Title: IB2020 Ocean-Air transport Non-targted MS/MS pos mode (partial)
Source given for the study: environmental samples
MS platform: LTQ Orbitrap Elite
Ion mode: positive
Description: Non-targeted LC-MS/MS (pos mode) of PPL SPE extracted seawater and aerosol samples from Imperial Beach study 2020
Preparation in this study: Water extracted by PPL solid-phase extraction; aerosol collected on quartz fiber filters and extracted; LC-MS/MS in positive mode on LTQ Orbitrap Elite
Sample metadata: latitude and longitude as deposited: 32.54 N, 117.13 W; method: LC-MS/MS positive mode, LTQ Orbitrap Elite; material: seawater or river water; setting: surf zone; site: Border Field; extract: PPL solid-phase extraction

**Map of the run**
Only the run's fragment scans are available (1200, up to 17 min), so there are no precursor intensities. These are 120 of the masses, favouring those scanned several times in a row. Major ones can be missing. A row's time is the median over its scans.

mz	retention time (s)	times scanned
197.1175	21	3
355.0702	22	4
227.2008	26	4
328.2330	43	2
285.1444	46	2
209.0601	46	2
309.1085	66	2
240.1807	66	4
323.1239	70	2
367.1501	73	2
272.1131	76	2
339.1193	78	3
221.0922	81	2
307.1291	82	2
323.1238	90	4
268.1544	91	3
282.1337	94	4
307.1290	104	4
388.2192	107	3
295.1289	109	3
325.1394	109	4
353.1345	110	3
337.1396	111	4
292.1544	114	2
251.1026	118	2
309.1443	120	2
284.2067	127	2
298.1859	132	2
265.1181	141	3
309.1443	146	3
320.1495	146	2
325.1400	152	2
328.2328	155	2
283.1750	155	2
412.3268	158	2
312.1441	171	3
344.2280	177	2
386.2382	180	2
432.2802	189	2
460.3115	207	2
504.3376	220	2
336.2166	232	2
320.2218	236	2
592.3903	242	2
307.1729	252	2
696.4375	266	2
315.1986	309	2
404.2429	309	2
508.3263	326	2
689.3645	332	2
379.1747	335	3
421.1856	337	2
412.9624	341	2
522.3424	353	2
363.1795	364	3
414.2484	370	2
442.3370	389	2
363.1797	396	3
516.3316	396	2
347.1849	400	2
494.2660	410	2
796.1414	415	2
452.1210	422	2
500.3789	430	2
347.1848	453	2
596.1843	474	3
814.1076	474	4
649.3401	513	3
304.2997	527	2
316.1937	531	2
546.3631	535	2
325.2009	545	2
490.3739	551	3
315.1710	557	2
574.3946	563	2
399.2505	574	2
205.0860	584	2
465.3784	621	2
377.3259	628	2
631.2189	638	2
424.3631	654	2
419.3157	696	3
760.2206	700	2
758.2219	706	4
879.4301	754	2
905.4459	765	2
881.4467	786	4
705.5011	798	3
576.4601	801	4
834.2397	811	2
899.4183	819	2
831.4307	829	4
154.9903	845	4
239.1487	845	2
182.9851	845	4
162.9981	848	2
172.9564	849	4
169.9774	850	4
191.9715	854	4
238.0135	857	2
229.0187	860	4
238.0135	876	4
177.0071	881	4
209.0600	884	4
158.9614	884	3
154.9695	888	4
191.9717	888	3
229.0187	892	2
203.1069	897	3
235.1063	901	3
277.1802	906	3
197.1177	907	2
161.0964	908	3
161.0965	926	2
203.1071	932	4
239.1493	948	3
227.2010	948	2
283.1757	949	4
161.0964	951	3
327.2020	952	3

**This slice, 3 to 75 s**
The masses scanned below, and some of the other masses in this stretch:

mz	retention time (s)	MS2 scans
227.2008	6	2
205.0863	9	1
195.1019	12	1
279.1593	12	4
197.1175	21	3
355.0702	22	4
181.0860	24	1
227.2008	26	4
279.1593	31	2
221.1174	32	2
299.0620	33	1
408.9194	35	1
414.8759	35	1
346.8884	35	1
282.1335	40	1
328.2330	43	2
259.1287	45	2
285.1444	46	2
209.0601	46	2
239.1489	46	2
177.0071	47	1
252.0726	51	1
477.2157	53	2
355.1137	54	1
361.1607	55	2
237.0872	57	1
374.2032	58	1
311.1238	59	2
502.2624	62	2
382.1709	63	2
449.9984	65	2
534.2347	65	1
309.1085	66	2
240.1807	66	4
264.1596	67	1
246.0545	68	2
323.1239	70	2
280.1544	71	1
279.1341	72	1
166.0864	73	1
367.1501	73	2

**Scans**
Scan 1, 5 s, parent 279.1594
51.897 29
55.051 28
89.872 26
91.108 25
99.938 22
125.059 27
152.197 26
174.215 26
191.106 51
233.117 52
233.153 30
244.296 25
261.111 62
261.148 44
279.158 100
Ion formula probably C16H23O4+.

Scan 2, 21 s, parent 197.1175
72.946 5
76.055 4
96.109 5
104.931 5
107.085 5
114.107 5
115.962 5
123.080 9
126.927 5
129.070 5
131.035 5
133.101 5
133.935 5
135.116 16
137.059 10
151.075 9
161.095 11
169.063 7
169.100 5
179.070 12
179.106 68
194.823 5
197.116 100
[M+H]+ of C11H16O3; best candidate, uncertain: Loliolide, CC1(C)CC(O)CC2(C)OC(=O)C=C12. Estimated probability 0.59.
Chance of each structure for C11H16O3 [M+H]+:
Loliolide, CC1(C)CC(O)CC2(C)OC(=O)C=C12 (0.59)
none of these (0.41)
Peaks:
107.085: C8H11+ (loss of C3H6O3)
123.080: C8H11O+ (loss of C3H6O2)
129.070: C10H9+
133.101: C10H13+ (loss of CH2O2 + H2O)
135.116: C10H15+ (loss of CH2O3)
137.059: C8H9O2+ (loss of C3H8O)
151.075: C9H11O2+ (loss of C2H6O)
161.095: C11H13O+ (loss of 2 H2O)
179.106: C11H15O2+ (loss of H2O)
197.116: precursor

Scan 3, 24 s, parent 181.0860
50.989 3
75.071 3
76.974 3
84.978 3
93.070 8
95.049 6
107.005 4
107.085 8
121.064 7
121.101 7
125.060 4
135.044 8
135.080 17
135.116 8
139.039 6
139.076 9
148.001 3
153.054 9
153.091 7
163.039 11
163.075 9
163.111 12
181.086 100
Ion C10H13O3+, likely [M+H]+ of C10H12O3; structure open. Estimated probability 0.83.
Chance of each structure for C10H12O3 [M+H]+:
COc1ccc(CCC(=O)O)cc1 (0.11)
none of these (0.89)
Peaks:
93.070: C7H9+ (loss of C3H4O3)
95.049: C6H7O+ (loss of C4H6O2)
107.085: C8H11+ (loss of C2H2O3)
121.064: C8H9O+ (loss of C2H4O2)
125.060: C7H9O2+ (loss of C3H4O)
135.044: C8H7O2+ (loss of C2H6O)
135.080: C9H11O+ (loss of CH2O2)
139.039: C7H7O3+ (loss of C3H6)
139.076: C8H11O2+ (loss of C2H2O)
153.054: C8H9O3+ (loss of C2H4)
153.091: C9H13O2+ (loss of CO)
163.075: C10H11O2+ (loss of H2O)
181.086: precursor

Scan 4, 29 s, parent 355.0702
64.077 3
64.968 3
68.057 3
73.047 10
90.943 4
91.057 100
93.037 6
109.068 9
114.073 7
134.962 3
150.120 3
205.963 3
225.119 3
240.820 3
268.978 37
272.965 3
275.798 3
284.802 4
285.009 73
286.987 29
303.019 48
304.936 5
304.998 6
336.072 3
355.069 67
Likely siloxane background ion. This scan alone may not settle the call. Estimated probability 0.93.

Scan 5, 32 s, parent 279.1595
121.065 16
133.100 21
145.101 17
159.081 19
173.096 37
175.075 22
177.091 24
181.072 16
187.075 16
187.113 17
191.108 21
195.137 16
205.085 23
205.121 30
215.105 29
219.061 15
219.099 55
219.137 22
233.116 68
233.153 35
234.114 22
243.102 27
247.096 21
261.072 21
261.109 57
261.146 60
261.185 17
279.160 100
The ion is C16H23O4+.

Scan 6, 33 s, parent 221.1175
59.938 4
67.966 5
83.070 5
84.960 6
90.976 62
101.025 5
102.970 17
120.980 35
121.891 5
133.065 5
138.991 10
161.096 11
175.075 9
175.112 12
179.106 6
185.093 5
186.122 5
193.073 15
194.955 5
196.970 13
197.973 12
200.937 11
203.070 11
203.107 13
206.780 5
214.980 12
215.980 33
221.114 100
Losses from the precursor: H2O to 203.107, CH2O2 to 175.112, C2H6O to 175.075, C2H4O2 to 161.096.

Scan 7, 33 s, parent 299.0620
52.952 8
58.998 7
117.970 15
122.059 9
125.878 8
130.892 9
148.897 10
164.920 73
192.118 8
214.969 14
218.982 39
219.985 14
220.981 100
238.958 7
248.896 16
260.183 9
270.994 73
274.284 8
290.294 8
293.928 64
Likely inorganic or metal-containing ion. Estimated probability 0.65.

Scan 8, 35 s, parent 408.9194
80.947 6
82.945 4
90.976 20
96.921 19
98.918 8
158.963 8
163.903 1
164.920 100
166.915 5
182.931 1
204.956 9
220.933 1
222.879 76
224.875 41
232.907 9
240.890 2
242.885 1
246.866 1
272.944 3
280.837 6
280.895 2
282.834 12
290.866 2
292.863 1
Likely inorganic or metal-containing ion. Estimated probability 0.80.

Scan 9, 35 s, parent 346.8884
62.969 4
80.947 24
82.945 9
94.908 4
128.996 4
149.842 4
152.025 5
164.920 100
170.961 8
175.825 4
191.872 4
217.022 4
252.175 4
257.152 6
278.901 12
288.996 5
Likely inorganic or metal-containing ion. Estimated probability 0.80.

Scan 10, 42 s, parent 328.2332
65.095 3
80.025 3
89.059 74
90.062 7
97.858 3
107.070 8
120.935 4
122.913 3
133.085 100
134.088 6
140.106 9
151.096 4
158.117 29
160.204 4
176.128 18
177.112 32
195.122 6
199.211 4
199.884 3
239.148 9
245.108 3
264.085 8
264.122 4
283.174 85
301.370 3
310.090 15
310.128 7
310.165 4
Ion formula probably C14H34NO7+. Estimated probability 0.90. Class: Organooxygen compounds.
Peaks:
89.059: C4H9O2+
107.070: C4H11O3+
133.085: C6H13O3+
158.117: C8H16NO2+
176.128: C8H18NO3+
177.112: C8H17O4+
195.122: C8H19O5+
239.148: C10H23O6+ (loss of C4H11NO)
283.174: C12H27O7+ (loss of C2H7N)

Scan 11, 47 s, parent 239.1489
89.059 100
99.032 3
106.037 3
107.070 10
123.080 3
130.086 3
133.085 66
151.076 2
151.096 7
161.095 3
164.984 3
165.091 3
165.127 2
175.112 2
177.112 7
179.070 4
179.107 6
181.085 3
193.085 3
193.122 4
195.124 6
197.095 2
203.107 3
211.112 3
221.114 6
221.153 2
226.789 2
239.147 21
[M+H]+ of C10H22O6; probably pentaethylene glycol, OCCOCCOCCOCCOCCO or a near isomer. Estimated probability 0.79. Class: Organooxygen compounds.
Chance of each structure for C10H22O6 [M+H]+:
pentaethylene glycol, OCCOCCOCCOCCOCCO (0.49)
none of these (0.51)
Peaks:
89.059: C4H9O2+
107.070: C4H11O3+
133.085: C6H13O3+
151.096: C6H15O4+ (loss of C4H8O2)
177.112: C8H17O4+ (loss of C2H6O2)
239.147: precursor

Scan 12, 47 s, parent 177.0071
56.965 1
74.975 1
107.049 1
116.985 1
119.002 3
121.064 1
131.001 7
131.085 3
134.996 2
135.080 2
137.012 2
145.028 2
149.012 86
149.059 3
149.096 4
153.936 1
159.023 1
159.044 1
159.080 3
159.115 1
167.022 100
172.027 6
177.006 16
Likely metal adduct ion. Estimated probability 0.89.

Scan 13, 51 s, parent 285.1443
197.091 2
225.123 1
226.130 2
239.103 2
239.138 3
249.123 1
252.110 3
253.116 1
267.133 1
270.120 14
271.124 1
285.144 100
[M+H]+ of C13H20N2O5, probably Palythene, CC=CNC1=C(OC)C(=NCC(=O)O)CC(O)(CO)C1. Estimated probability 0.74. Class: Carboxylic acids and derivatives.
Chance of each structure for C13H20N2O5 [M+H]+:
Palythene, CC=CNC1=C(OC)C(=NCC(=O)O)CC(O)(CO)C1 (0.74)
none of these (0.26)
Peaks:
197.091: C9H13N2O3+ (loss of C4H8O2)
225.123: C11H17N2O3+ (*N=C1CC(O)(CO)CC(NC=CC)=C1OC)
226.130: C11H18N2O3+•
239.103: C11H15N2O4+ (loss of C2H6O)
239.138: C12H19N2O3+ (loss of CH2O2)
249.123: C13H17N2O3+ (loss of 2 H2O)
252.110: C12H16N2O4+•
267.133: C13H19N2O4+ (loss of H2O)
270.120: C12H18N2O5+•
285.144: precursor

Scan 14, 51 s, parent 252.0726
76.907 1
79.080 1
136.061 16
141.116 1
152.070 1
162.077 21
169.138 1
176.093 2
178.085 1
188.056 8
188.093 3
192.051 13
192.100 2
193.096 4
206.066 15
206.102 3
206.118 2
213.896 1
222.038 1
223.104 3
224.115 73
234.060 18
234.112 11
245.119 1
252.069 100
Losses from the precursor: CH2O2 to 206.066, C2H4O2 to 192.051, CH2O2 + H2O to 188.056. Small ions: 162.077 C7H8N5+, 136.061 C5H6N5+. Often a marker: 136.061 (protonated adenine); isomers are possible.

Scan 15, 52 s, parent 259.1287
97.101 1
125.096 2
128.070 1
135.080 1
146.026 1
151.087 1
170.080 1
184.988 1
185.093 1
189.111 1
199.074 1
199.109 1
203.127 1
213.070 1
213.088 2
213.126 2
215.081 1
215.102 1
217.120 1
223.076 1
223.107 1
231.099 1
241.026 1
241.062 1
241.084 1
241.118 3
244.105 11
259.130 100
Tentative formulas, best first: C11H19N2O5+, score 0.70. The first would be C11H18N2O5 as [M+H]+. Under C11H19N2O5+: fragment formulas: 223.107 C11H15N2O3+, 215.102 C9H15N2O4+, 203.127 C10H19O4+, 189.111 C9H17O4+, 170.080 C8H12NO3+, 151.087 C8H11N2O+, 135.080 C9H11O+, 128.070 C6H10NO2+, 125.096 C8H13O+, 97.101 C7H13+. Losses from the precursor: H2O to 241.118, 2 H2O to 223.107.

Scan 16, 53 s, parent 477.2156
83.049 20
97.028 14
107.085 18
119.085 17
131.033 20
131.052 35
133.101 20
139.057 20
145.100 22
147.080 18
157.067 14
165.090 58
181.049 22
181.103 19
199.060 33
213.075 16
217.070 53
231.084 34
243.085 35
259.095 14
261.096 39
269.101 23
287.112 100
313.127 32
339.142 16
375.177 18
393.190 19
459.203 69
Tentative formulas, best first: C22H37O9S+, score 0.17. Losses from the precursor: H2O to 459.203. Small ions: 165.090 C10H13O2+, 145.100 C11H13+, 133.101 C10H13+, 131.033 C5H7O4+, 119.085 C9H11+, 107.085 C8H11+, 97.028 C5H5O2+, 83.049 C5H7O+.

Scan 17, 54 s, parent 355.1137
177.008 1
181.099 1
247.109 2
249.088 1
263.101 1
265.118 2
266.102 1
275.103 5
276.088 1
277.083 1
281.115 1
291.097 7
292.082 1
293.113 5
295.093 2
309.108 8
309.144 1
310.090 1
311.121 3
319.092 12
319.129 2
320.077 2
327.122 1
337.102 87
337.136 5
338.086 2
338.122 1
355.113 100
Ion C15H19N2O8+, likely [M+H]+ of C15H18N2O8; structure open. Estimated probability 0.87.
Chance of each structure for C15H18N2O8 [M+H]+:
O=C(O)CCCC(NC=CC1=CC(C(=O)O)=NC(C(=O)O)C1)C(=O)O (in silico) (0.08)
Nc1c(CC(=O)O)c(N)c(CC(=O)O)c(CC(=O)O)c1CCC(=O)O (0.04)
Nc1c(CCC(=O)O)c(CC(=O)O)c(N)c(CC(=O)O)c1CC(=O)O (0.03)
none of these (0.85)
Peaks:
291.097: C14H15N2O5+ (loss of CH2O2 + H2O)
309.108: C14H17N2O6+ (loss of CH2O2)
319.092: C15H15N2O6+ (loss of 2 H2O)
337.102: C15H17N2O7+ (loss of H2O)
355.113: precursor

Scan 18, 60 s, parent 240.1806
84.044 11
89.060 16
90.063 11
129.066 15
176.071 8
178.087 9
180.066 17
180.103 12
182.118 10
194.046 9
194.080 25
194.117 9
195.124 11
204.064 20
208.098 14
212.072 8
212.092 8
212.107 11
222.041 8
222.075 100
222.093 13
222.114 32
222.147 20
The ion is C10H26NO5+. This scan alone may not settle the call.

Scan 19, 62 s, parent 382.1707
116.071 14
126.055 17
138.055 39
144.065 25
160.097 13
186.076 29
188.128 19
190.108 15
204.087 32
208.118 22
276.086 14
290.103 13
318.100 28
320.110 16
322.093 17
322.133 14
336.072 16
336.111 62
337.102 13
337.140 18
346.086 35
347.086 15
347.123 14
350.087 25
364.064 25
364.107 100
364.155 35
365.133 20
Ion formula probably C15H28NO10+.

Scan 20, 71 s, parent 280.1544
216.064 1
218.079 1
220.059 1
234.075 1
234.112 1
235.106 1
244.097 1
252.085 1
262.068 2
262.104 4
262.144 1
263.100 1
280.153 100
Ion formula probably C15H22NO4+. This scan alone may not settle the call.

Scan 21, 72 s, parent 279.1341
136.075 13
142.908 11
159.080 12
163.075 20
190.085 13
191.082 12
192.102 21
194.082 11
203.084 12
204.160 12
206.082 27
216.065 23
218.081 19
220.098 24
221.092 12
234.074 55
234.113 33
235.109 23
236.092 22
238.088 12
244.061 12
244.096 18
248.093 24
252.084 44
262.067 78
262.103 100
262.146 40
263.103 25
Losses from the precursor: H2O + NH3 to 244.096. Small ions: 136.075 C8H10NO+.

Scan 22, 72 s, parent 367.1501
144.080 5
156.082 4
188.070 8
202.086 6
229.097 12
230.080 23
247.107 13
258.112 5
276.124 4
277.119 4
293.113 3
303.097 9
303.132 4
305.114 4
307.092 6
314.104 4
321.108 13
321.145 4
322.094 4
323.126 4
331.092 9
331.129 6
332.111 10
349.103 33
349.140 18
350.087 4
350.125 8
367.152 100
Losses from the precursor: H2O + NH3 to 332.111, CH2O2 + H2O to 303.132. Small ions: 144.080 C10H10N+.

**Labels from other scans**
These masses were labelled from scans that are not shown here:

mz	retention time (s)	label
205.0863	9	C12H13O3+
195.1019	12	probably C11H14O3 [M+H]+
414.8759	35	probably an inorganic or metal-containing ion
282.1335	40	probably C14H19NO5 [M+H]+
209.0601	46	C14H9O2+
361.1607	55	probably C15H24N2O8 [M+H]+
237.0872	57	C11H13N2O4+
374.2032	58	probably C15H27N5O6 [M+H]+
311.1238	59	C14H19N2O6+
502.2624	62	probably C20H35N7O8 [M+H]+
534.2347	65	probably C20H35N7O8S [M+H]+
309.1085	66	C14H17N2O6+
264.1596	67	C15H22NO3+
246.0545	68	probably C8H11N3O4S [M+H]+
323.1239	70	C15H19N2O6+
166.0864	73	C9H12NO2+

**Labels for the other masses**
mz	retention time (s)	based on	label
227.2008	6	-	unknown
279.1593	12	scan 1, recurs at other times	tentatively C16H23O4+ (perhaps background, or a peak's tail)
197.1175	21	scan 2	tentatively Loliolide, C11H16O3 [M+H]+
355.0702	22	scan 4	probably a siloxane background ion
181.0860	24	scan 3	probably C10H12O3 [M+H]+
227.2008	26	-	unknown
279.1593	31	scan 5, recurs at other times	probably C16H23O4+ (perhaps background, or a peak's tail)
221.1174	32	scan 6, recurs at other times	unknown (perhaps background, or a peak's tail)
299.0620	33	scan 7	probably an inorganic or metal-containing ion
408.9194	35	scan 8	probably an inorganic or metal-containing ion
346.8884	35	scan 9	probably an inorganic or metal-containing ion
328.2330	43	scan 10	tentatively C14H34NO7+
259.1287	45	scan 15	unknown
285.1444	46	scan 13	likely Palythene, C13H20N2O5 [M+H]+
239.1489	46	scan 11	likely pentaethylene glycol or an isomer, C10H22O6 [M+H]+, usually a lab contaminant
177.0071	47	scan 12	probably a metal adduct ion
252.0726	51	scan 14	unknown
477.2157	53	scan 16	unknown
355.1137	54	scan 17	probably C15H18N2O8 [M+H]+
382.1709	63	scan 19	tentatively C15H28NO10+
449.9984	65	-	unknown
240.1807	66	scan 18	probably C10H26NO5+
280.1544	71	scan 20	tentatively C15H22NO4+
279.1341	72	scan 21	unknown
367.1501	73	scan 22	unknown